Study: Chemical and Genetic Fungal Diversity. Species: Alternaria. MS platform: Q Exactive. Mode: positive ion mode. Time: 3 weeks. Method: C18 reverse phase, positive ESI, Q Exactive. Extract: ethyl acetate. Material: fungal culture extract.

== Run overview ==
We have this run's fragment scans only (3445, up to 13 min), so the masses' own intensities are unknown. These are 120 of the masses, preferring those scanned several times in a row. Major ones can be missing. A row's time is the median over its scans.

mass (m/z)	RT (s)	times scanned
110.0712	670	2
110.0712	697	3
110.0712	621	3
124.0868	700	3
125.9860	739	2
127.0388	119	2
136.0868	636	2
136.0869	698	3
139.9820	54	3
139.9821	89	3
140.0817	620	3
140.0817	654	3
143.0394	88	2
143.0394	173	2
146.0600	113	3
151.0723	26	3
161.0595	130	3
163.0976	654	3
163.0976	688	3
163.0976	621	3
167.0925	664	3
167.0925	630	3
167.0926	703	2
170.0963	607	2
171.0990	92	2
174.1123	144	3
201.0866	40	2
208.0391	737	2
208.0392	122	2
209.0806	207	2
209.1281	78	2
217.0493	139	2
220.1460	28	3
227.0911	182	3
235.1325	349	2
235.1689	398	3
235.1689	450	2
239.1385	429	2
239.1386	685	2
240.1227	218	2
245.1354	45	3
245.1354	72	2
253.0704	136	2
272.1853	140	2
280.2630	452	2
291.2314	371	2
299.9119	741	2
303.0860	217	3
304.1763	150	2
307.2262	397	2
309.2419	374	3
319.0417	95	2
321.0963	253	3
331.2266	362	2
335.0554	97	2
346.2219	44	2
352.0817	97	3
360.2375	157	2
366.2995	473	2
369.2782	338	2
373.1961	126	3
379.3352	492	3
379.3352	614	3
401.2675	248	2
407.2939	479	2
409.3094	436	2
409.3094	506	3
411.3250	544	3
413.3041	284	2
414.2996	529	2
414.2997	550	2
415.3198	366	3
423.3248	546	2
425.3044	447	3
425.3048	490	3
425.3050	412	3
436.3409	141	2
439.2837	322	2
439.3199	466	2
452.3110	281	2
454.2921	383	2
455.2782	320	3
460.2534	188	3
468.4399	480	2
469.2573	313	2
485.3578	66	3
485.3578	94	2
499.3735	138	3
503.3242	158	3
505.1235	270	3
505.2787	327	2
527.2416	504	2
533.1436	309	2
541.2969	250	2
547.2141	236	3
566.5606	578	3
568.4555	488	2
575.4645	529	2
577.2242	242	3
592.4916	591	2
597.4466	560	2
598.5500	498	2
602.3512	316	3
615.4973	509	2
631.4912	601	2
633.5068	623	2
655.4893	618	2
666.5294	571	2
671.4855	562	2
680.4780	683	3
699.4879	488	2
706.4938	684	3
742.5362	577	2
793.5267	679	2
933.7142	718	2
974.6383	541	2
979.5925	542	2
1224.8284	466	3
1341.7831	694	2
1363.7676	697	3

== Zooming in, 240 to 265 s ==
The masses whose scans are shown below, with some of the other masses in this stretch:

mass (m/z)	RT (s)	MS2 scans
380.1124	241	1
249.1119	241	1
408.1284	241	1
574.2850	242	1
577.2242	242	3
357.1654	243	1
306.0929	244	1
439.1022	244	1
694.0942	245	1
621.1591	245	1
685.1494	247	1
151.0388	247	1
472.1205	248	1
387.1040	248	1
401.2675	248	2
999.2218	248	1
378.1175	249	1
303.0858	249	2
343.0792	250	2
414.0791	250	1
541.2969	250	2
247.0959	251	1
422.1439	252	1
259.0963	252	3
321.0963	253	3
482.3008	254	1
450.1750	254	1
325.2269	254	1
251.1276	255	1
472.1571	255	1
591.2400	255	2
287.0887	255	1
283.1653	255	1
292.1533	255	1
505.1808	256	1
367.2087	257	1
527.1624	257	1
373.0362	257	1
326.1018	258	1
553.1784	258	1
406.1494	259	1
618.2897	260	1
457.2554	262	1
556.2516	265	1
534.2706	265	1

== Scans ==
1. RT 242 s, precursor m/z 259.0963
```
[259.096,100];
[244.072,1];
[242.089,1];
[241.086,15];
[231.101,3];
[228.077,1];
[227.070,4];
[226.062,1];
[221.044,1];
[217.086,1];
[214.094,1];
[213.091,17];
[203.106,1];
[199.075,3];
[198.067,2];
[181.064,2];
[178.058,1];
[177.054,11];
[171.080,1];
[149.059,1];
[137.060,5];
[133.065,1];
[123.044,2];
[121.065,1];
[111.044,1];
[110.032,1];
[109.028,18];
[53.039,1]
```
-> The ion is C15H15O4+.
Peak assignments:
- 259.096 = C15H15O4+ (precursor)
- 241.086 = C15H13O3+ (loss of H2O)
- 231.101 = C14H15O3+ (loss of CO)
- 227.070 = C14H11O3+ (loss of CH4O)
- 217.086 = C13H13O3+ (loss of C2H2O)
- 213.091 = C14H13O2+ (loss of CH2O2)
- 203.106 = C13H15O2+ (loss of C2O2)
- 199.075 = C13H11O2+ (loss of C2H4O2)
- 198.067 = C13H10O2+•
- 181.064 = C13H9O+ (loss of C2H6O3)
- 177.054 = C10H9O3+ (loss of C5H6O)
- 137.060 = C8H9O2+
- 123.044 = C7H7O2+
- 121.065 = C8H9O+
- 111.044 = C6H7O2+
- 109.028 = C6H5O2+
- 53.039 = C4H5+

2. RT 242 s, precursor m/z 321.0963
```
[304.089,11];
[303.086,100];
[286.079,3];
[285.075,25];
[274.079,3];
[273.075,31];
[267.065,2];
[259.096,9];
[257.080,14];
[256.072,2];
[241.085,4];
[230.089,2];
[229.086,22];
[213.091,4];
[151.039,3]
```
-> C16H16O7, [M+H]+: barceloneic acid A or an isomer (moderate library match). COc1cc(O)c(Oc2cc(C)cc(O)c2C(=O)O)c(CO)c1. (Benzenoids / Benzene and substituted derivatives).
Peak assignments:
- 303.086 = C16H15O6+ (loss of H2O)
- 285.075 = C16H13O5+ (loss of 2 H2O)
- 273.075 = C15H13O5+ (loss of CH4O2)
- 267.065 = C16H11O4+ (loss of 3 H2O)
- 259.096 = C15H15O4+ (loss of CH2O3)
- 257.080 = C15H13O4+ (loss of CH2O2 + H2O)
- 241.085 = C15H13O3+ (loss of CH4O4)
- 229.086 = C14H13O3+ (loss of C2H4O4)
- 213.091 = C14H13O2+

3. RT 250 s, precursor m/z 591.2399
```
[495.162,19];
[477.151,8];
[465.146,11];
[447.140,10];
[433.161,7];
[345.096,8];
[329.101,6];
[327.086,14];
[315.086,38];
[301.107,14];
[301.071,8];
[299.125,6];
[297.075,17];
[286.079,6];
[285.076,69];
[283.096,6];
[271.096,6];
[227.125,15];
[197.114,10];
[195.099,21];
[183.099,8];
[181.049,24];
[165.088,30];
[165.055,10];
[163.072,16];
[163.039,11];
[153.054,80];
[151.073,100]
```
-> Small ions: 153.054 C8H9O3+.

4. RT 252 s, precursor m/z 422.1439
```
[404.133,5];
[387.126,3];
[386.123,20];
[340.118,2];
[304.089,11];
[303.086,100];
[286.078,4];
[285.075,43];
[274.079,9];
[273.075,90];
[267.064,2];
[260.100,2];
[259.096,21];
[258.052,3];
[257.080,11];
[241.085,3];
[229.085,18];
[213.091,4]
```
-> Ion C20H24NO9+, likely [M+H]+ of C20H23NO9; structure open. Likely class: Benzene and substituted derivatives.
Peak assignments:
- 404.133 = C20H22NO8+ (loss of H2O)
- 386.123 = C20H20NO7+ (loss of 2 H2O)
- 303.086 = C16H15O6+
- 285.075 = C16H13O5+
- 273.075 = C15H13O5+
- 259.096 = C15H15O4+
- 257.080 = C15H13O4+
- 229.085 = C14H13O3+
- 213.091 = C14H13O2+
Candidates for C20H23NO9 [M+H]+, with the chance of each:
- COc1cc(O)c(Oc2cc(C)cc(O)c2C(=O)NC(C(=O)O)C(C)O)c(CO)c1 (in silico), p=12%
- other, p=88%

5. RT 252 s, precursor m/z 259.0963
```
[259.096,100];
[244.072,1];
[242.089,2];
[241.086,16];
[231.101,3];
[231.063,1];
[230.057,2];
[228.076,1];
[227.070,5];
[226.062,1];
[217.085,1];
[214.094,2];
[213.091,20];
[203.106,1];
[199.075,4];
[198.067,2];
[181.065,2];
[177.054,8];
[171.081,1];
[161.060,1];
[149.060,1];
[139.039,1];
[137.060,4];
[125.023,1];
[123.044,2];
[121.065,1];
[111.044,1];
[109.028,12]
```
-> The ion is C15H15O4+. Possibly formed in the source.
Peak assignments:
- 259.096 = C15H15O4+ (precursor)
- 241.086 = C15H13O3+ (loss of H2O)
- 231.101 = C14H15O3+ (loss of CO)
- 227.070 = C14H11O3+ (loss of CH4O)
- 217.085 = C13H13O3+ (loss of C2H2O)
- 213.091 = C14H13O2+ (loss of CH2O2)
- 203.106 = C13H15O2+ (loss of C2O2)
- 199.075 = C13H11O2+ (loss of C2H4O2)
- 198.067 = C13H10O2+•
- 181.065 = C13H9O+ (loss of C2H6O3)
- 177.054 = C10H9O3+ (loss of C5H6O)
- 171.081 = C12H11O+ (loss of C3H4O3)
- 161.060 = C10H9O2+ (loss of C5H6O2)
- 139.039 = C7H7O3+
- 137.060 = C8H9O2+
- 125.023 = C6H5O3+
- 123.044 = C7H7O2+
- 121.065 = C8H9O+
- 111.044 = C6H7O2+
- 109.028 = C6H5O2+

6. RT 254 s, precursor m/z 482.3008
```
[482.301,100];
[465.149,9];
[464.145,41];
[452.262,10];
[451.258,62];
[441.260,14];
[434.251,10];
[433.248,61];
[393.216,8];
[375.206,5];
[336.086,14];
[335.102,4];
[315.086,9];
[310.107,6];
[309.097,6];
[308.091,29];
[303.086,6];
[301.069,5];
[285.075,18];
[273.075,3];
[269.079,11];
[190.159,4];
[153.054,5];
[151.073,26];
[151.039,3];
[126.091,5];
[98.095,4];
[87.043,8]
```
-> Neutral losses: CH5N to 451.258. Small ions: 153.054 C8H9O3+, 126.091 C7H12NO+.

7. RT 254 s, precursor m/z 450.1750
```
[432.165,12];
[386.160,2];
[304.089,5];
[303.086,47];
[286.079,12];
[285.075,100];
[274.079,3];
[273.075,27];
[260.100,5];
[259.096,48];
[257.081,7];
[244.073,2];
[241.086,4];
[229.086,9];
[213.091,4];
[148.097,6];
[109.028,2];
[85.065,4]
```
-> Ion C22H28NO9+, likely [M+H]+ of C22H27NO9; structure open.
Peak assignments:
- 432.165 = C22H26NO8+ (loss of H2O)
- 303.086 = C16H15O6+
- 285.075 = C16H13O5+
- 273.075 = C15H13O5+
- 259.096 = C15H15O4+
- 257.081 = C15H13O4+
- 241.086 = C15H13O3+
- 229.086 = C14H13O3+
- 213.091 = C14H13O2+
- 148.097 = C6H14NO3+

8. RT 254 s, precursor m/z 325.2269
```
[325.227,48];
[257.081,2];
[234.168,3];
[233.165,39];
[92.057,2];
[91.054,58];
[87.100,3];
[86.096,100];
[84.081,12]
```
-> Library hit: Denatonium; C21H29N2O; [M]+; CC[N+](CC)(CC(=O)Nc1c(C)cccc1C)Cc1ccccc1. Compound class: Organic acids and derivatives > Carboxylic acids and derivatives.
Peak assignments:
- 325.227 = C21H29N2O+ (precursor)
- 233.165 = C14H21N2O+ (loss of C7H8)
- 91.054 = C7H7+ benzyl/tropylium
- 86.096 = C5H12N+
- 84.081 = C5H10N+

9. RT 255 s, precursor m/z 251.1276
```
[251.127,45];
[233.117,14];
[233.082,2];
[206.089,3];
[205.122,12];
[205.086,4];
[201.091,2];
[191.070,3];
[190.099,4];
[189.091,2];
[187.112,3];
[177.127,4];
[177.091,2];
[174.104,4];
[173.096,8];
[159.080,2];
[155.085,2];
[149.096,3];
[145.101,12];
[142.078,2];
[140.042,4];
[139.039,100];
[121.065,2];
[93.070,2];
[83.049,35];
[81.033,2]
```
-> Ion C14H19O4+, likely [M+H]+ of C14H18O4; structure open. Likely class: Pyrans.
Peak assignments:
- 251.127 = C14H19O4+ (precursor)
- 233.117 = C14H17O3+ (loss of H2O)
- 205.122 = C13H17O2+ (loss of CH2O2)
- 205.086 = C12H13O3+ (loss of C2H6O)
- 173.096 = C12H13O+ (loss of C2H6O3)
- 145.101 = C11H13+
- 139.039 = C7H7O3+
- 83.049 = C5H7O+

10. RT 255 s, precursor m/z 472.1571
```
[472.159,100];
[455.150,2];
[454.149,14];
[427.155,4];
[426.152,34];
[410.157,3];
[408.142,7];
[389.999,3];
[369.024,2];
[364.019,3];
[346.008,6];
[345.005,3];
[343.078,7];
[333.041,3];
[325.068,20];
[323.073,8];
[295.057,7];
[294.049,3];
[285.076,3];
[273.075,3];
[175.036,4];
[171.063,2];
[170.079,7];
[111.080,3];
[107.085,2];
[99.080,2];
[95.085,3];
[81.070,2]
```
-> Elutes with scan 7, and together they fit one molecule, C22H27NO9, as [M+H]+ there and [M+Na]+ here. The ion is then C22H27NNaO9+.
Peak assignments:
- 472.159 = C22H27NNaO9+ (precursor)
- 426.152 = C21H25NNaO7+ (loss of CH2O2)
- 410.157 = C21H25NNaO6+ (loss of CH2O3)
- 408.142 = C21H23NNaO6+ (loss of CH2O2 + H2O)
- 343.078 = C16H16NaO7+
- 325.068 = C16H14NaO6+
- 323.073 = C13H16NaO8+
- 295.057 = C15H12NaO5+
- 285.076 = C16H13O5+
- 273.075 = C15H13O5+
- 175.036 = C8H8NaO3+
- 171.063 = C6H12NaO4+
- 170.079 = C6H13NNaO3+
- 111.080 = C7H11O+
- 107.085 = C8H11+
- 99.080 = C6H11O+
- 95.085 = C7H11+
- 81.070 = C6H9+

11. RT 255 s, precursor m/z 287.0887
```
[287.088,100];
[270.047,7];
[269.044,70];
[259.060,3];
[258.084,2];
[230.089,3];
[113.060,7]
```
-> The ion is C14H16NaO5+. Another ion of the same compound would help confirm this.

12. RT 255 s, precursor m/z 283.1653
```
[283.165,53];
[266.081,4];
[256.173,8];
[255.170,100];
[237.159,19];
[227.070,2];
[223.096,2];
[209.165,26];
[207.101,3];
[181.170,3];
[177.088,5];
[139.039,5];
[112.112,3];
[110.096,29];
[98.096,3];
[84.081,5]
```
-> Ion C14H23N2O4+, likely [M+H]+ of C14H22N2O4; structure open. Likely class: Carboxylic acids and derivatives.
Peak assignments:
- 283.165 = C14H23N2O4+ (precursor)
- 255.170 = C13H23N2O3+ (loss of CO)
- 237.159 = C13H21N2O2+ (loss of CH2O2)
- 209.165 = C12H21N2O+ (loss of C2H2O3)
- 139.039 = C7H7O3+
- 110.096 = C7H12N+
- 84.081 = C5H10N+

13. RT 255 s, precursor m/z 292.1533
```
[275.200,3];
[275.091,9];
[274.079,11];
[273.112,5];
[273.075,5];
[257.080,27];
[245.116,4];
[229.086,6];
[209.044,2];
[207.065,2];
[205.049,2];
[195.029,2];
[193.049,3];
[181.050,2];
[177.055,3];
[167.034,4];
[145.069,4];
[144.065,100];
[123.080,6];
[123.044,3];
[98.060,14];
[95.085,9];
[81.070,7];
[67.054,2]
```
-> Ion formula probably C16H22NO4+. This scan alone may not settle the call.
Peak assignments:
- 245.116 = C15H17O3+ (loss of CH5NO)
- 229.086 = C14H13O3+
- 144.065 = C6H10NO3+
- 123.080 = C8H11O+
- 98.060 = C5H8NO+
- 95.085 = C7H11+
- 81.070 = C6H9+

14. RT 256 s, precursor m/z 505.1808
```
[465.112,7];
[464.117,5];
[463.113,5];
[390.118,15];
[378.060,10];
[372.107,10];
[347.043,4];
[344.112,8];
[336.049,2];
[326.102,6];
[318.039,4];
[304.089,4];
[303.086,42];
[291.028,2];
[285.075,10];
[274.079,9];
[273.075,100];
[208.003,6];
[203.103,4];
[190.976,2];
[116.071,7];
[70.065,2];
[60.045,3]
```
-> Ion formula probably C24H29N2O10+.
Peak assignments:
- 390.118 = C19H20NO8+
- 372.107 = C19H18NO7+
- 344.112 = C18H18NO6+
- 326.102 = C18H16NO5+
- 303.086 = C16H15O6+
- 285.075 = C16H13O5+
- 273.075 = C15H13O5+
- 116.071 = C5H10NO2+

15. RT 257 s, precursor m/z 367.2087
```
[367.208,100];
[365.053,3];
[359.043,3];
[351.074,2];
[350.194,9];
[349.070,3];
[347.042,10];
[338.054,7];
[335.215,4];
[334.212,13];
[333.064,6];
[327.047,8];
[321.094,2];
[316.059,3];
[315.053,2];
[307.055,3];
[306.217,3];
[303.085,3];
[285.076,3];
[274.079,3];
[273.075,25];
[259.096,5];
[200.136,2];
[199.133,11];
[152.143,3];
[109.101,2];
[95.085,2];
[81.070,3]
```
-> The ion is C18H32NaO6+. This scan alone may not settle the call.

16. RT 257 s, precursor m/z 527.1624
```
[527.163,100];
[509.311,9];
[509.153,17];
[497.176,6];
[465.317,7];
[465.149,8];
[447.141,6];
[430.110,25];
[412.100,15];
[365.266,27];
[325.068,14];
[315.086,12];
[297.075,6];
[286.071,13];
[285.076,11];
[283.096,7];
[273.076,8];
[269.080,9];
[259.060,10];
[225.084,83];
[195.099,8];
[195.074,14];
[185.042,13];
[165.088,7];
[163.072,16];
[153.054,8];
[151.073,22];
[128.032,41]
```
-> Neutral losses: H2O to 509.153. Small ions: 153.054 C8H9O3+.

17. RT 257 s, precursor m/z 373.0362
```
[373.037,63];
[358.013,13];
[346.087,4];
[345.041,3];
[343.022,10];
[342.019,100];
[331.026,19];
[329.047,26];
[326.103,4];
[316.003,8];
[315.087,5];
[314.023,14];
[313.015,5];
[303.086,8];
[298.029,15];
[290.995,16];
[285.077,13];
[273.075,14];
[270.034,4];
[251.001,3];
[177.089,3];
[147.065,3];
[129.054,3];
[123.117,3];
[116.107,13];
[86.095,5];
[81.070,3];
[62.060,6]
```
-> Tentative formulas, best first: C10H17N2O9S2+, score 0.50. Top candidate: [M+H]+ of C10H16N2O9S2. Assuming C10H17N2O9S2+: peaks explained: 331.026 C8H15N2O8S2+, 329.047 C9H17N2O7S2+, 313.015 C8H13N2O7S2+, 290.995 C5H11N2O8S2+, 273.075 C7H17N2O7S+, 116.107 C6H14NO+, 86.095 C5H12N+, 62.060 C2H8NO+. Neutral losses: C2H2O to 331.026, CO2 to 329.047.

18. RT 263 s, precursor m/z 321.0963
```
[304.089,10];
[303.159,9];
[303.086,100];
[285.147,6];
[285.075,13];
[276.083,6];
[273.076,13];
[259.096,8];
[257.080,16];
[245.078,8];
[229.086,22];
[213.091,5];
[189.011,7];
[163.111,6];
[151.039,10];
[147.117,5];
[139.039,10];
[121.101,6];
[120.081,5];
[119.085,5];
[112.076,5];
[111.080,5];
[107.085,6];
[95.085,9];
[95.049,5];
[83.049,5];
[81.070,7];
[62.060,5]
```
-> Ion C16H17O7+, likely [M+H]+ of C16H16O7; structure open. This scan alone may not settle the call.
Peak assignments:
- 303.086 = C16H15O6+ (loss of H2O)
- 285.075 = C16H13O5+ (loss of 2 H2O)
- 273.076 = C15H13O5+ (loss of CH4O2)
- 259.096 = C15H15O4+ (loss of CH2O3)
- 257.080 = C15H13O4+ (loss of CH2O2 + H2O)
- 229.086 = C14H13O3+ (loss of C2H4O4)
- 213.091 = C14H13O2+
- 151.039 = C8H7O3+
- 139.039 = C7H7O3+
- 119.085 = C9H11+
- 111.080 = C7H11O+
- 107.085 = C8H11+
- 95.085 = C7H11+
- 95.049 = C6H7O+
- 83.049 = C5H7O+
- 81.070 = C6H9+
Candidates for C16H16O7 [M+H]+, with the chance of each:
- Rhytidchromone A, COc1cc(O)c2c(=O)cc(C)oc2c1C1CC(OC)C(=O)O1, p=13%
- other, p=87%

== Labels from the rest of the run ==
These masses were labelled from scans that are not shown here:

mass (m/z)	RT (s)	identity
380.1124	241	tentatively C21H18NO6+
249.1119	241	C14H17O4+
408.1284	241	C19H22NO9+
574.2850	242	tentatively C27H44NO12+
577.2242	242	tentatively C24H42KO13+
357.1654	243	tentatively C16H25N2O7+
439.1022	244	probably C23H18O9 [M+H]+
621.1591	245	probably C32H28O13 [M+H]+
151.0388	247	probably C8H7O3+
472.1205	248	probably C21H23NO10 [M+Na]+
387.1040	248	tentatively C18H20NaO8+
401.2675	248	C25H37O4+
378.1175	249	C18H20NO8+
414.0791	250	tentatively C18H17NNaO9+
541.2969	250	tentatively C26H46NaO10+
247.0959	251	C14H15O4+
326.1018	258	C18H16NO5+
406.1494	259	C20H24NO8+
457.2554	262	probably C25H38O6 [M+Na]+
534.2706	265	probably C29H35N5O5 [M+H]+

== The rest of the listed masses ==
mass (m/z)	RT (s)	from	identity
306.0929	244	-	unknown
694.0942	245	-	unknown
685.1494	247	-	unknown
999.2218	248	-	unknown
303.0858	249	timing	probably [M+H-H2O]+ of the molecule that gives 321.0963 (tentatively barceloneic acid A or an isomer)
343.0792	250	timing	probably [M+Na]+ of the molecule that gives 321.0963 (tentatively barceloneic acid A or an isomer)
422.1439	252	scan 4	probably C20H23NO9 [M+H]+
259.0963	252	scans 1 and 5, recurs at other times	C15H15O4+ (perhaps background, or a peak's tail)
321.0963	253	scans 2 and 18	tentatively barceloneic acid A or an isomer, C16H16O7 [M+H]+
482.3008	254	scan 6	unknown
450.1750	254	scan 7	probably C22H27NO9 [M+H]+
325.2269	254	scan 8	putatively Denatonium, C21H29N2O [M]+, usually a lab contaminant
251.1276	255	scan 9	probably C14H18O4 [M+H]+
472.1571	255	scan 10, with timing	probably [M+Na]+ of the molecule that gives 450.1750 (C22H27NO9)
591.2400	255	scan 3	unknown
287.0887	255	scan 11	probably C14H16NaO5+
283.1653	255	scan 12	probably C14H22N2O4 [M+H]+
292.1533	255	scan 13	tentatively C16H22NO4+
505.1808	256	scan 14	tentatively C24H29N2O10+
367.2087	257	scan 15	probably C18H32NaO6+
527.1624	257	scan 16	unknown
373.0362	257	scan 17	unknown
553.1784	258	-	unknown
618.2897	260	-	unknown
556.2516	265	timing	probably [M+Na]+ of the molecule that gives 534.2706 (C29H35N5O5)

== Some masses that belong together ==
- At 253 s, 3 masses probably come from one molecule, tentatively barceloneic acid A or an isomer (C16H16O7): 321.0963 [M+H]+, 343.0792 [M+Na]+ and 303.0858 [M+H-H2O]+.
- At 254 s, 2 masses probably come from one molecule, C22H27NO9: 450.1750 [M+H]+ and 472.1571 [M+Na]+.
- At 265 s, 2 masses probably come from one molecule, C29H35N5O5: 534.2706 [M+H]+ and 556.2516 [M+Na]+.